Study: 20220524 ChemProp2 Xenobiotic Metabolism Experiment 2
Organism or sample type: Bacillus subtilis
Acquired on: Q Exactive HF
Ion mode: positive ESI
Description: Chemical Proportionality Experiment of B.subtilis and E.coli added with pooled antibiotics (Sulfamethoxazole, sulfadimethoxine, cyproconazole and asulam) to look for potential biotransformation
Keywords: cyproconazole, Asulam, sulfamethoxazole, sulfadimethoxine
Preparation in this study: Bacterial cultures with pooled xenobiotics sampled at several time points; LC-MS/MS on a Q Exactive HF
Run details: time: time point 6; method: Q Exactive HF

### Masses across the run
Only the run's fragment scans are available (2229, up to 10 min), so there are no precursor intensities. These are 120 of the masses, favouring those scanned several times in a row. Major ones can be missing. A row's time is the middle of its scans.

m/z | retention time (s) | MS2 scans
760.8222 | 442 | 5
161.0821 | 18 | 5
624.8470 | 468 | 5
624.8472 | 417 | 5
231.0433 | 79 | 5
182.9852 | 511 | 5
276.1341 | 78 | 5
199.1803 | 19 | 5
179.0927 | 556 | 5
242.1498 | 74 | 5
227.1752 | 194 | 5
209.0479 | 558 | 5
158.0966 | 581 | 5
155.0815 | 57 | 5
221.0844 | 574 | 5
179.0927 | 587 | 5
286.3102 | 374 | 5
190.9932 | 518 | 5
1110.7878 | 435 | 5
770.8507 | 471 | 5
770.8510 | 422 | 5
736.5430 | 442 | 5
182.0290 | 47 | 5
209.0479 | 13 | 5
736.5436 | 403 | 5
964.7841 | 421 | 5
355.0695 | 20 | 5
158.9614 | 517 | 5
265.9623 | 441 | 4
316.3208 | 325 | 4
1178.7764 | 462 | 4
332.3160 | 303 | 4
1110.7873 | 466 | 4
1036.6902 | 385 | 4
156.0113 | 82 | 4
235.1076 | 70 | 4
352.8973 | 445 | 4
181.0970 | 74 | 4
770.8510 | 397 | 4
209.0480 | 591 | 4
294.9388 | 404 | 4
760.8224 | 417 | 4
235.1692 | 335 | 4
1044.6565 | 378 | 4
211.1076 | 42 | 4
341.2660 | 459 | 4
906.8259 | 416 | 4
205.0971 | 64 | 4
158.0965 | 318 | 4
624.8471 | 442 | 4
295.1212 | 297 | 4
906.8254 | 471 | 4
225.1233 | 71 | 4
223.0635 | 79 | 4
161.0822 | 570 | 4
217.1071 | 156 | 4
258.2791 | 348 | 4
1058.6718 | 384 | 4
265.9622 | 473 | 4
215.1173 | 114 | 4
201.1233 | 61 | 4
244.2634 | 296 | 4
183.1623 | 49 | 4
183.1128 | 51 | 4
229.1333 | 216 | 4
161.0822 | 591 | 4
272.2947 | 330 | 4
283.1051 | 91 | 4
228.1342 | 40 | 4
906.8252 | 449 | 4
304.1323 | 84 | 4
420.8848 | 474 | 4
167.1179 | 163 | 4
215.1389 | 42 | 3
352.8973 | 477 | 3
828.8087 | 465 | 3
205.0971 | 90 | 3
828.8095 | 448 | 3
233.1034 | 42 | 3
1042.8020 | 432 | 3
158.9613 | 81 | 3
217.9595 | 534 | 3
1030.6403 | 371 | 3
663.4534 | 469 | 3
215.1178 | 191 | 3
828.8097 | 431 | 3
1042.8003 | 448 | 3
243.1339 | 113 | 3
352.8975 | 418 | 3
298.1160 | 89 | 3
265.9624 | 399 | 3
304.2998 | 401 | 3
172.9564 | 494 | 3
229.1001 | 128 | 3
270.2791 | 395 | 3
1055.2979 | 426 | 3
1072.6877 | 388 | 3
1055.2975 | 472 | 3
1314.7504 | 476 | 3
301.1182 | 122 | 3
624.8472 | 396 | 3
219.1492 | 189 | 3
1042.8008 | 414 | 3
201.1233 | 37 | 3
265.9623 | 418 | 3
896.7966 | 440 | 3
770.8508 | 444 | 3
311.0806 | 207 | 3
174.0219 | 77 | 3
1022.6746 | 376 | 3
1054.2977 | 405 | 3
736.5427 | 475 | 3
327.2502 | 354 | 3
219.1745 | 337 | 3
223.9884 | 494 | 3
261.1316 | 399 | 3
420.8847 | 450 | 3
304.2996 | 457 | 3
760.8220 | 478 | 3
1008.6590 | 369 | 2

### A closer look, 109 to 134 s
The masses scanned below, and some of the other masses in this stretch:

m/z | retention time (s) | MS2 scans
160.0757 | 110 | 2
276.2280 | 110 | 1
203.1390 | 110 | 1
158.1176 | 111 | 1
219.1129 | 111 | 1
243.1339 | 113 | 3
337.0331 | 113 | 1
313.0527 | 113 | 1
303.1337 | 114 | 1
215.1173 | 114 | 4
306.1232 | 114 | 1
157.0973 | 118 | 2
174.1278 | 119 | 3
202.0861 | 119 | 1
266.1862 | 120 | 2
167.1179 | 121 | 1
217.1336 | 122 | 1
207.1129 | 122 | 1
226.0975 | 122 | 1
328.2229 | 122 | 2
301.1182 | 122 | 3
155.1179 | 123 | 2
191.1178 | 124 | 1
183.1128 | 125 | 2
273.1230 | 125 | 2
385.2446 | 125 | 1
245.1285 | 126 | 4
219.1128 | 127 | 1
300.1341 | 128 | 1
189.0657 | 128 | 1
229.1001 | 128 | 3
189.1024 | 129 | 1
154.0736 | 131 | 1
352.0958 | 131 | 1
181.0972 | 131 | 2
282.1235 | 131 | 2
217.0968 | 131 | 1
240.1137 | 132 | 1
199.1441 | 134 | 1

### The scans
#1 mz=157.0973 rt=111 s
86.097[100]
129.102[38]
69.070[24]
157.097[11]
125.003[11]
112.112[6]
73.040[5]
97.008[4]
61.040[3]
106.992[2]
C7H13N2O2+; most likely C7H12N2O2 as [M+H]+. No structure assigned.
Annotated peaks:
- 69.070 C5H9+ (C2H4N2O2 lost)
- 73.040 C2H5N2O+ (C5H8O lost)
- 86.097 C5H12N+ (C2HNO2 lost)
- 129.102 C6H13N2O+ (CO lost)
- 157.097 C7H13N2O2+ (precursor)
Candidates, with the chance of each:
- 5-isobutylhydantoin, CC(C)CC1NC(=O)NC1=O as [M+H]+, p=14%
- 5-butan-2-ylimidazolidine-2,4-dione, CCC(C)C1NC(=O)NC1=O as [M+H]+, p=5%
- CC(C)CC(NC(N)=O)C(=O)O as [M+H-H2O]+, p=4%
- other, p=77%

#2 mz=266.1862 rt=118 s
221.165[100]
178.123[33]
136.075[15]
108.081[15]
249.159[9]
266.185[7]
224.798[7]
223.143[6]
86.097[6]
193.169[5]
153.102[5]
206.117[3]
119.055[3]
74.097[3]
Ion formula probably C14H24N3O2+.
Annotated peaks:
- 86.097 C5H12N+
- 108.081 C7H10N+
- 136.075 C8H10NO+
- 153.102 C8H13N2O+
- 178.123 C11H16NO+ (C3H8N2O lost)
- 193.169 C12H21N2+ (C2H3NO2 lost)
- 221.165 C13H21N2O+ (CH3NO lost)
- 266.185 C14H24N3O2+ (precursor)

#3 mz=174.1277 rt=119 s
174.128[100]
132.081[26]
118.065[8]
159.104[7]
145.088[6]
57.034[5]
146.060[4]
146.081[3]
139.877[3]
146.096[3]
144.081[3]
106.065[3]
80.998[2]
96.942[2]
[M+H]+ of C12H15N, probably 2,2,4-Trimethyl-1,2-dihydroquinoline, CC1=CC(C)(C)Nc2ccccc21.
Annotated peaks:
- 106.065 C7H8N+ (C5H8 lost)
- 118.065 C8H8N+ (C4H8 lost)
- 132.081 C9H10N+ (C3H6 lost)
- 144.081 C10H10N+ (C2H6 lost)
- 145.088 C10H11N+•
- 146.096 C10H12N+ (C2H4 lost)
- 159.104 C11H13N+•
- 174.128 C12H16N+ (precursor)
Candidates for C12H15N [M+H]+, with the chance of each:
- 2,2,4-Trimethyl-1,2-dihydroquinoline, CC1=CC(C)(C)Nc2ccccc21, p=75%
- other, p=25%

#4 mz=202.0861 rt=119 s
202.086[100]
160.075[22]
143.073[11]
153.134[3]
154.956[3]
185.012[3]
C12H12NO2+; most likely C12H11NO2 as [M+H]+. No structure assigned.
Annotated peaks:
- 143.073 C10H9N+•
- 160.075 C10H10NO+ (C2H2O lost)
- 202.086 C12H12NO2+ (precursor)
Candidates for C12H11NO2 [M+H]+, with the chance of each:
- CC(=O)Nc1cccc2ccc(O)cc12, p=23%
- quinolin-2-ylmethyl acetate, CC(=O)OCc1ccc2ccccc2n1, p=4%
- (2-methylquinolin-4-yl) acetate, CC(=O)Oc1cc(C)nc2ccccc12, p=4%
- other, p=69%

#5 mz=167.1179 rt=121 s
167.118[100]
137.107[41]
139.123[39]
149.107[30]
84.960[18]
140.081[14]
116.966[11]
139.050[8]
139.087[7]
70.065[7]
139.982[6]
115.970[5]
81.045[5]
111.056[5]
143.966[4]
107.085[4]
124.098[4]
C9H15N2O+; most likely C9H14N2O as [M+H]+. No structure assigned.
Annotated peaks:
- 70.065 C4H8N+ (C5H7NO lost)
- 81.045 C4H5N2+ (C5H10O lost)
- 107.085 C8H11+ (CH4N2O lost)
- 111.056 C5H7N2O+ (C4H8 lost)
- 137.107 C8H13N2+ (CH2O lost)
- 139.087 C7H11N2O+ (C2H4 lost)
- 139.123 C8H15N2+ (CO lost)
- 149.107 C9H13N2+ (H2O lost)
- 167.118 C9H15N2O+ (precursor)

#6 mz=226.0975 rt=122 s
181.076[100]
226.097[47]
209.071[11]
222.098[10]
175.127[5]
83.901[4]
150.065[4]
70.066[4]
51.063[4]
C13H12N3O+; most likely C13H11N3O as [M+H]+. No structure assigned.
Annotated peaks:
- 181.076 C12H9N2+ (CH3NO lost)
- 209.071 C13H9N2O+ (NH3 lost)
- 226.097 C13H12N3O+ (precursor)
Candidates for C13H11N3O [M+H]+, with the chance of each:
- 2-(9H-pyrido[3,4-b]indol-1-yl)acetamide, NC(=O)Cc1nccc2c1[nH]c1ccccc12, p=40%
- NC(=O)Cc1cn2ccc3ccccc3c2n1 (in silico), p=3%
- other, p=57%

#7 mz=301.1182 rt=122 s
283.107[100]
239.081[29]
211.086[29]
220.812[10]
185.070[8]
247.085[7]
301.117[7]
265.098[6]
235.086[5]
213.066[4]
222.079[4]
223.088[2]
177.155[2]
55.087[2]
[M+H]+ of C16H16N2O4; best candidate, uncertain: 3,4,5-trihydroxy-1-(9H-pyrido[3,4-b]indol-1-yl)pentan-1-one, O=C(CC(O)C(O)CO)c1nccc2c1[nH]c1ccccc12. Likely class: Harmala alkaloids.
Annotated peaks:
- 185.070 C11H9N2O+
- 211.086 C13H11N2O+ (C3H6O3 lost)
- 213.066 C12H9N2O2+ (C4H8O2 lost)
- 235.086 C15H11N2O+
- 239.081 C14H11N2O2+ (C2H6O2 lost)
- 265.098 C16H13N2O2+ (2 H2O lost)
- 283.107 C16H15N2O3+ (H2O lost)
- 301.117 C16H17N2O4+ (precursor)
Candidates for C16H16N2O4 [M+H]+, with the chance of each:
- 3,4,5-trihydroxy-1-(9H-pyrido[3,4-b]indol-1-yl)pentan-1-one, O=C(CC(O)C(O)CO)c1nccc2c1[nH]c1ccccc12, p=64%
- 3,4,5-trihydroxy-2-(9H-pyrido[3,4-b]indol-1-yl)pentanal, O=CC(c1nccc2c1[nH]c1ccccc12)C(O)C(O)CO, p=3%
- other, p=33%

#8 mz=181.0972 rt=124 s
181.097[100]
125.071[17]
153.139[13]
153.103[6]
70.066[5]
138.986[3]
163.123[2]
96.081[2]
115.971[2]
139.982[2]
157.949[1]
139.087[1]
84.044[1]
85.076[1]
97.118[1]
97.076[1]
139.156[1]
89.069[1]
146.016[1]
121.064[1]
Ion formula probably C9H13N2O2+. May be an in-source fragment.
Annotated peaks:
- 70.066 C4H8N+
- 84.044 C4H6NO+ (C5H7NO lost)
- 85.076 C4H9N2+ (C5H4O2 lost)
- 96.081 C6H10N+ (C3H3NO2 lost)
- 97.076 C5H9N2+ (C4H4O2 lost)
- 121.064 C8H9O+ (CH4N2O lost)
- 125.071 C6H9N2O+ (C3H4O lost)
- 139.087 C7H11N2O+ (C2H2O lost)
- 153.103 C8H13N2O+ (CO lost)
- 181.097 C9H13N2O2+ (precursor)

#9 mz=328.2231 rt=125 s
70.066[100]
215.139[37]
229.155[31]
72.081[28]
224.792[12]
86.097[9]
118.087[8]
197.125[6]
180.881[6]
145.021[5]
C16H30N3O4+; most likely C16H29N3O4 as [M+H]+. No structure assigned.
Annotated peaks:
- 70.066 C4H8N+
- 72.081 C4H10N+
- 86.097 C5H12N+
- 118.087 C5H12NO2+
- 215.139 C10H19N2O3+
- 229.155 C11H21N2O3+ (C5H9NO lost)
Candidates for C16H29N3O4 [M+H]+, with the chance of each:
- Ile-Pro-Val, CCC(C)C(N)C(=O)N1CCCC1C(=O)NC(C(=O)O)C(C)C, p=28%
- Leu-Pro-Val, CC(C)CC(N)C(=O)N1CCCC1C(=O)NC(C(=O)O)C(C)C, p=10%
- CCC(C)C(NC(=O)C1CCCN1C(=O)C(N)C(C)C)C(=O)O, p=3%
- other, p=59%

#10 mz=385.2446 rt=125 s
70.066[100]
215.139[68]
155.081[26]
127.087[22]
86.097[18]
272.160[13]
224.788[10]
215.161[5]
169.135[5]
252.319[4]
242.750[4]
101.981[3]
C18H33N4O5+; most likely C18H32N4O5 as [M+H]+. No structure assigned.
Annotated peaks:
- 70.066 C4H8N+
- 86.097 C5H12N+
- 127.087 C6H11N2O+
- 155.081 C7H11N2O2+
- 169.135 C9H17N2O+
- 215.139 C10H19N2O3+
- 272.160 C12H22N3O4+
Candidates for C18H32N4O5 [M+H]+, with the chance of each:
- CC(C)CC(N)C(=O)NCC(=O)N1CCCC1C(=O)NC(C(=O)O)C(C)C (in silico), p=11%
- CCC(C)C(N)C(=O)NCC(=O)N1CCCC1C(=O)NC(C(=O)O)C(C)C (in silico), p=9%
- other, p=80%

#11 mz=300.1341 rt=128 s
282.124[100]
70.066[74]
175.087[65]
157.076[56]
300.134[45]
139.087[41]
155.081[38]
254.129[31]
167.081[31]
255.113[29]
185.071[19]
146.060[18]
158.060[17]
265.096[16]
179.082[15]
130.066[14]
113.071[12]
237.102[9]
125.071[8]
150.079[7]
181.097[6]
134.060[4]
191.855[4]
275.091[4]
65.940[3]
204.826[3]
Tentatively O=C1C2CC3(O)c4ccccc4NC3N2C(=O)C2CCCN12 or a related isomer (C16H17N3O3, [M+H]+). Likely class: Indoles and derivatives.
Annotated peaks:
- 70.066 C4H8N+
- 113.071 C5H9N2O+
- 125.071 C6H9N2O+
- 130.066 C9H8N+
- 134.060 C8H8NO+
- 139.087 C7H11N2O+
- 146.060 C9H8NO+
- 155.081 C7H11N2O2+
- 157.076 C10H9N2+
- 158.060 C10H8NO+
- 167.081 C8H11N2O2+
- 175.087 C10H11N2O+
- 179.082 C9H11N2O2+
- 181.097 C9H13N2O2+
- 185.071 C11H9N2O+
- 237.102 C15H13N2O+ (CH5NO2 lost)
- 254.129 C15H16N3O+ (CH2O2 lost)
- 255.113 C15H15N2O2+ (CH3NO lost)
- 282.124 C16H16N3O2+ (H2O lost)
- 300.134 C16H18N3O3+ (precursor)

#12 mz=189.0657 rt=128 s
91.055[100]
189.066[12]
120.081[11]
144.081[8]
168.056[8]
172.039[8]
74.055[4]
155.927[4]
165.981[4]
Composition C10H9N2O2+; not identified further.
Annotated peaks:
- 91.055 C7H7+ (C3H2N2O2 lost)
- 172.039 C10H6NO2+ (NH3 lost)
- 189.066 C10H9N2O2+ (precursor)

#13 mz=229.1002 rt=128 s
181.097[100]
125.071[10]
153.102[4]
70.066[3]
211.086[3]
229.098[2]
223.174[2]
Tentatively cyclo(methionylpropyl), CSCCC1NC(=O)C2CCCN2C1=O or a related isomer (C10H16N2O2S, [M+H]+).
Annotated peaks:
- 125.071 C6H9N2O+
- 181.097 C9H13N2O2+ (CH4S lost)

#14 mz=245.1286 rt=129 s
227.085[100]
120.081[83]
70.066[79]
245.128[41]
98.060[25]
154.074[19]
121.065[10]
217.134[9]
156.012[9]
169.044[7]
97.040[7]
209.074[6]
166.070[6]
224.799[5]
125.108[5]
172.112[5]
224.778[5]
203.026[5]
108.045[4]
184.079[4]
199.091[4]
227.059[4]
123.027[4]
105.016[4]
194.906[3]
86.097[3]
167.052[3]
C14H17N2O2+; most likely C14H16N2O2 as [M+H]+. No structure assigned. Likely class: Carboxylic acids and derivatives.
Annotated peaks:
- 70.066 C4H8N+
- 97.040 C4H5N2O+
- 98.060 C5H8NO+
- 108.045 C6H6NO+
- 120.081 C8H10N+
- 121.065 C8H9O+
- 125.108 C7H13N2+
- 154.074 C7H10N2O2+•
- 172.112 C12H14N+ (C2H3NO2 lost)
- 217.134 C13H17N2O+ (CO lost)
- 245.128 C14H17N2O2+ (precursor)
Candidates, with the chance of each:
- cyclo(L-Phe-D-Pro), O=C1NC(Cc2ccccc2)C(=O)N2CCCC12 as [M+H]+, p=36%
- Prolylyphenylalanine, O=C(O)C(Cc1ccccc1)NC(=O)C1CCCN1 as [M+H-H2O]+, p=6%
- other, p=58%

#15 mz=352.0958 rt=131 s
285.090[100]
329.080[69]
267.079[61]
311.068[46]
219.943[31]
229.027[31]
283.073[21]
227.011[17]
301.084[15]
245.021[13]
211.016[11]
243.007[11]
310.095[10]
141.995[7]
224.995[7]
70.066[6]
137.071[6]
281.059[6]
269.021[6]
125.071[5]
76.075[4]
Probably not a sample metabolite as such: iron adduct ion, FeC14H22N3O4+. A better scan would help confirm this.

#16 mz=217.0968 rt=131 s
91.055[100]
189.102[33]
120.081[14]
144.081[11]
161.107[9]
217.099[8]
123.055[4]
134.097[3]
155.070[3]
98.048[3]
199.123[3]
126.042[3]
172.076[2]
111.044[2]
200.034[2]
[M+H]+ of C12H12N2O2; best candidate, uncertain: Cyclo-(dehydroAla-Phe), C=C1NC(=O)C(Cc2ccccc2)NC1=O.
Annotated peaks:
- 91.055 C7H7+
- 120.081 C8H10N+ (C4H3NO2 lost)
- 144.081 C10H10N+ (C2H3NO2 lost)
- 161.107 C10H13N2+ (C2O2 lost)
- 189.102 C11H13N2O+ (CO lost)
- 217.099 C12H13N2O2+ (precursor)
Candidates for C12H12N2O2 [M+H]+, with the chance of each:
- Cyclo-(dehydroAla-Phe), C=C1NC(=O)C(Cc2ccccc2)NC1=O, p=62%
- other, p=38%

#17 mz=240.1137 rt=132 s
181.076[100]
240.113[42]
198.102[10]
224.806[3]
C14H14N3O+; most likely C14H13N3O as [M+H]+. No structure assigned.
Annotated peaks:
- 181.076 C12H9N2+ (C2H5NO lost)
- 198.102 C12H12N3+ (C2H2O lost)
- 240.113 C14H14N3O+ (precursor)

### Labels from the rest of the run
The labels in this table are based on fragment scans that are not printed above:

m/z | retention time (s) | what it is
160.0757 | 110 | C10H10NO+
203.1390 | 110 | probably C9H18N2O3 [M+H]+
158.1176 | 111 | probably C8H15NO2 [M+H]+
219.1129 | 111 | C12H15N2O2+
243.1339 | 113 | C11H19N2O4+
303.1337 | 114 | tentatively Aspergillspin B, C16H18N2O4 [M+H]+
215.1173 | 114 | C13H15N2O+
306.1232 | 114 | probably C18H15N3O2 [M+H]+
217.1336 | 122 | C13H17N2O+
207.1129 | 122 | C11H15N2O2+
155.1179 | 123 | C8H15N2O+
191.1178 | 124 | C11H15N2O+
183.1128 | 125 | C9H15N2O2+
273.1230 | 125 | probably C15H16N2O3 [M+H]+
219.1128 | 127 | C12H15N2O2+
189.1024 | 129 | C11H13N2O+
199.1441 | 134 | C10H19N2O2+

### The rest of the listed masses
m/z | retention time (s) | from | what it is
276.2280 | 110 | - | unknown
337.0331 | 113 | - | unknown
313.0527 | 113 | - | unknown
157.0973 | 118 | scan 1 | probably C7H12N2O2 [M+H]+
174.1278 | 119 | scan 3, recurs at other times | likely 2,2,4-Trimethyl-1,2-dihydroquinoline, C12H15N [M+H]+, usually a lab contaminant (perhaps background, or a peak's tail)
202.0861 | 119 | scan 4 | probably C12H11NO2 [M+H]+
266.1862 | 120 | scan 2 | tentatively C14H24N3O2+
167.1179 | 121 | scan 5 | probably C9H14N2O [M+H]+
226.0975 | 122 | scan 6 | probably C13H11N3O [M+H]+
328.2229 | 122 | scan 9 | probably C16H29N3O4 [M+H]+
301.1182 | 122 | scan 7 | tentatively 3,4,5-trihydroxy-1-(9H-pyrido[3,4-b]indol-1-yl)pentan-1-one, C16H16N2O4 [M+H]+
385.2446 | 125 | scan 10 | probably C18H32N4O5 [M+H]+
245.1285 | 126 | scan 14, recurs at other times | probably C14H16N2O2 [M+H]+ (perhaps background, or a peak's tail)
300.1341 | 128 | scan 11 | tentatively O=C1C2CC3(O)c4ccccc4NC3N2C(=O)C2CCCN12 or an isomer, C16H17N3O3 [M+H]+
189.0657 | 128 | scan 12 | C10H9N2O2+
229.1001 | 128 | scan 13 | tentatively cyclo(methionylpropyl) or an isomer, C10H16N2O2S [M+H]+
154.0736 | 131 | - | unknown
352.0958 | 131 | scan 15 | probably an iron adduct ion
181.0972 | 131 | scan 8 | tentatively C9H13N2O2+
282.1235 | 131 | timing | probably [M+H-H2O]+ of the molecule that gives 300.1341 (tentatively O=C1C2CC3(O)c4ccccc4NC3N2C(=O)C2CCCN12 or an isomer)
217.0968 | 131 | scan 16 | tentatively Cyclo-(dehydroAla-Phe), C12H12N2O2 [M+H]+
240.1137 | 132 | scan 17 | probably C14H13N3O [M+H]+

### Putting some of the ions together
- At 128 s, 2 masses probably come from one molecule, tentatively O=C1C2CC3(O)c4ccccc4NC3N2C(=O)C2CCCN12 or an isomer (C16H17N3O3): 300.1341 [M+H]+ and 282.1235 [M+H-H2O]+.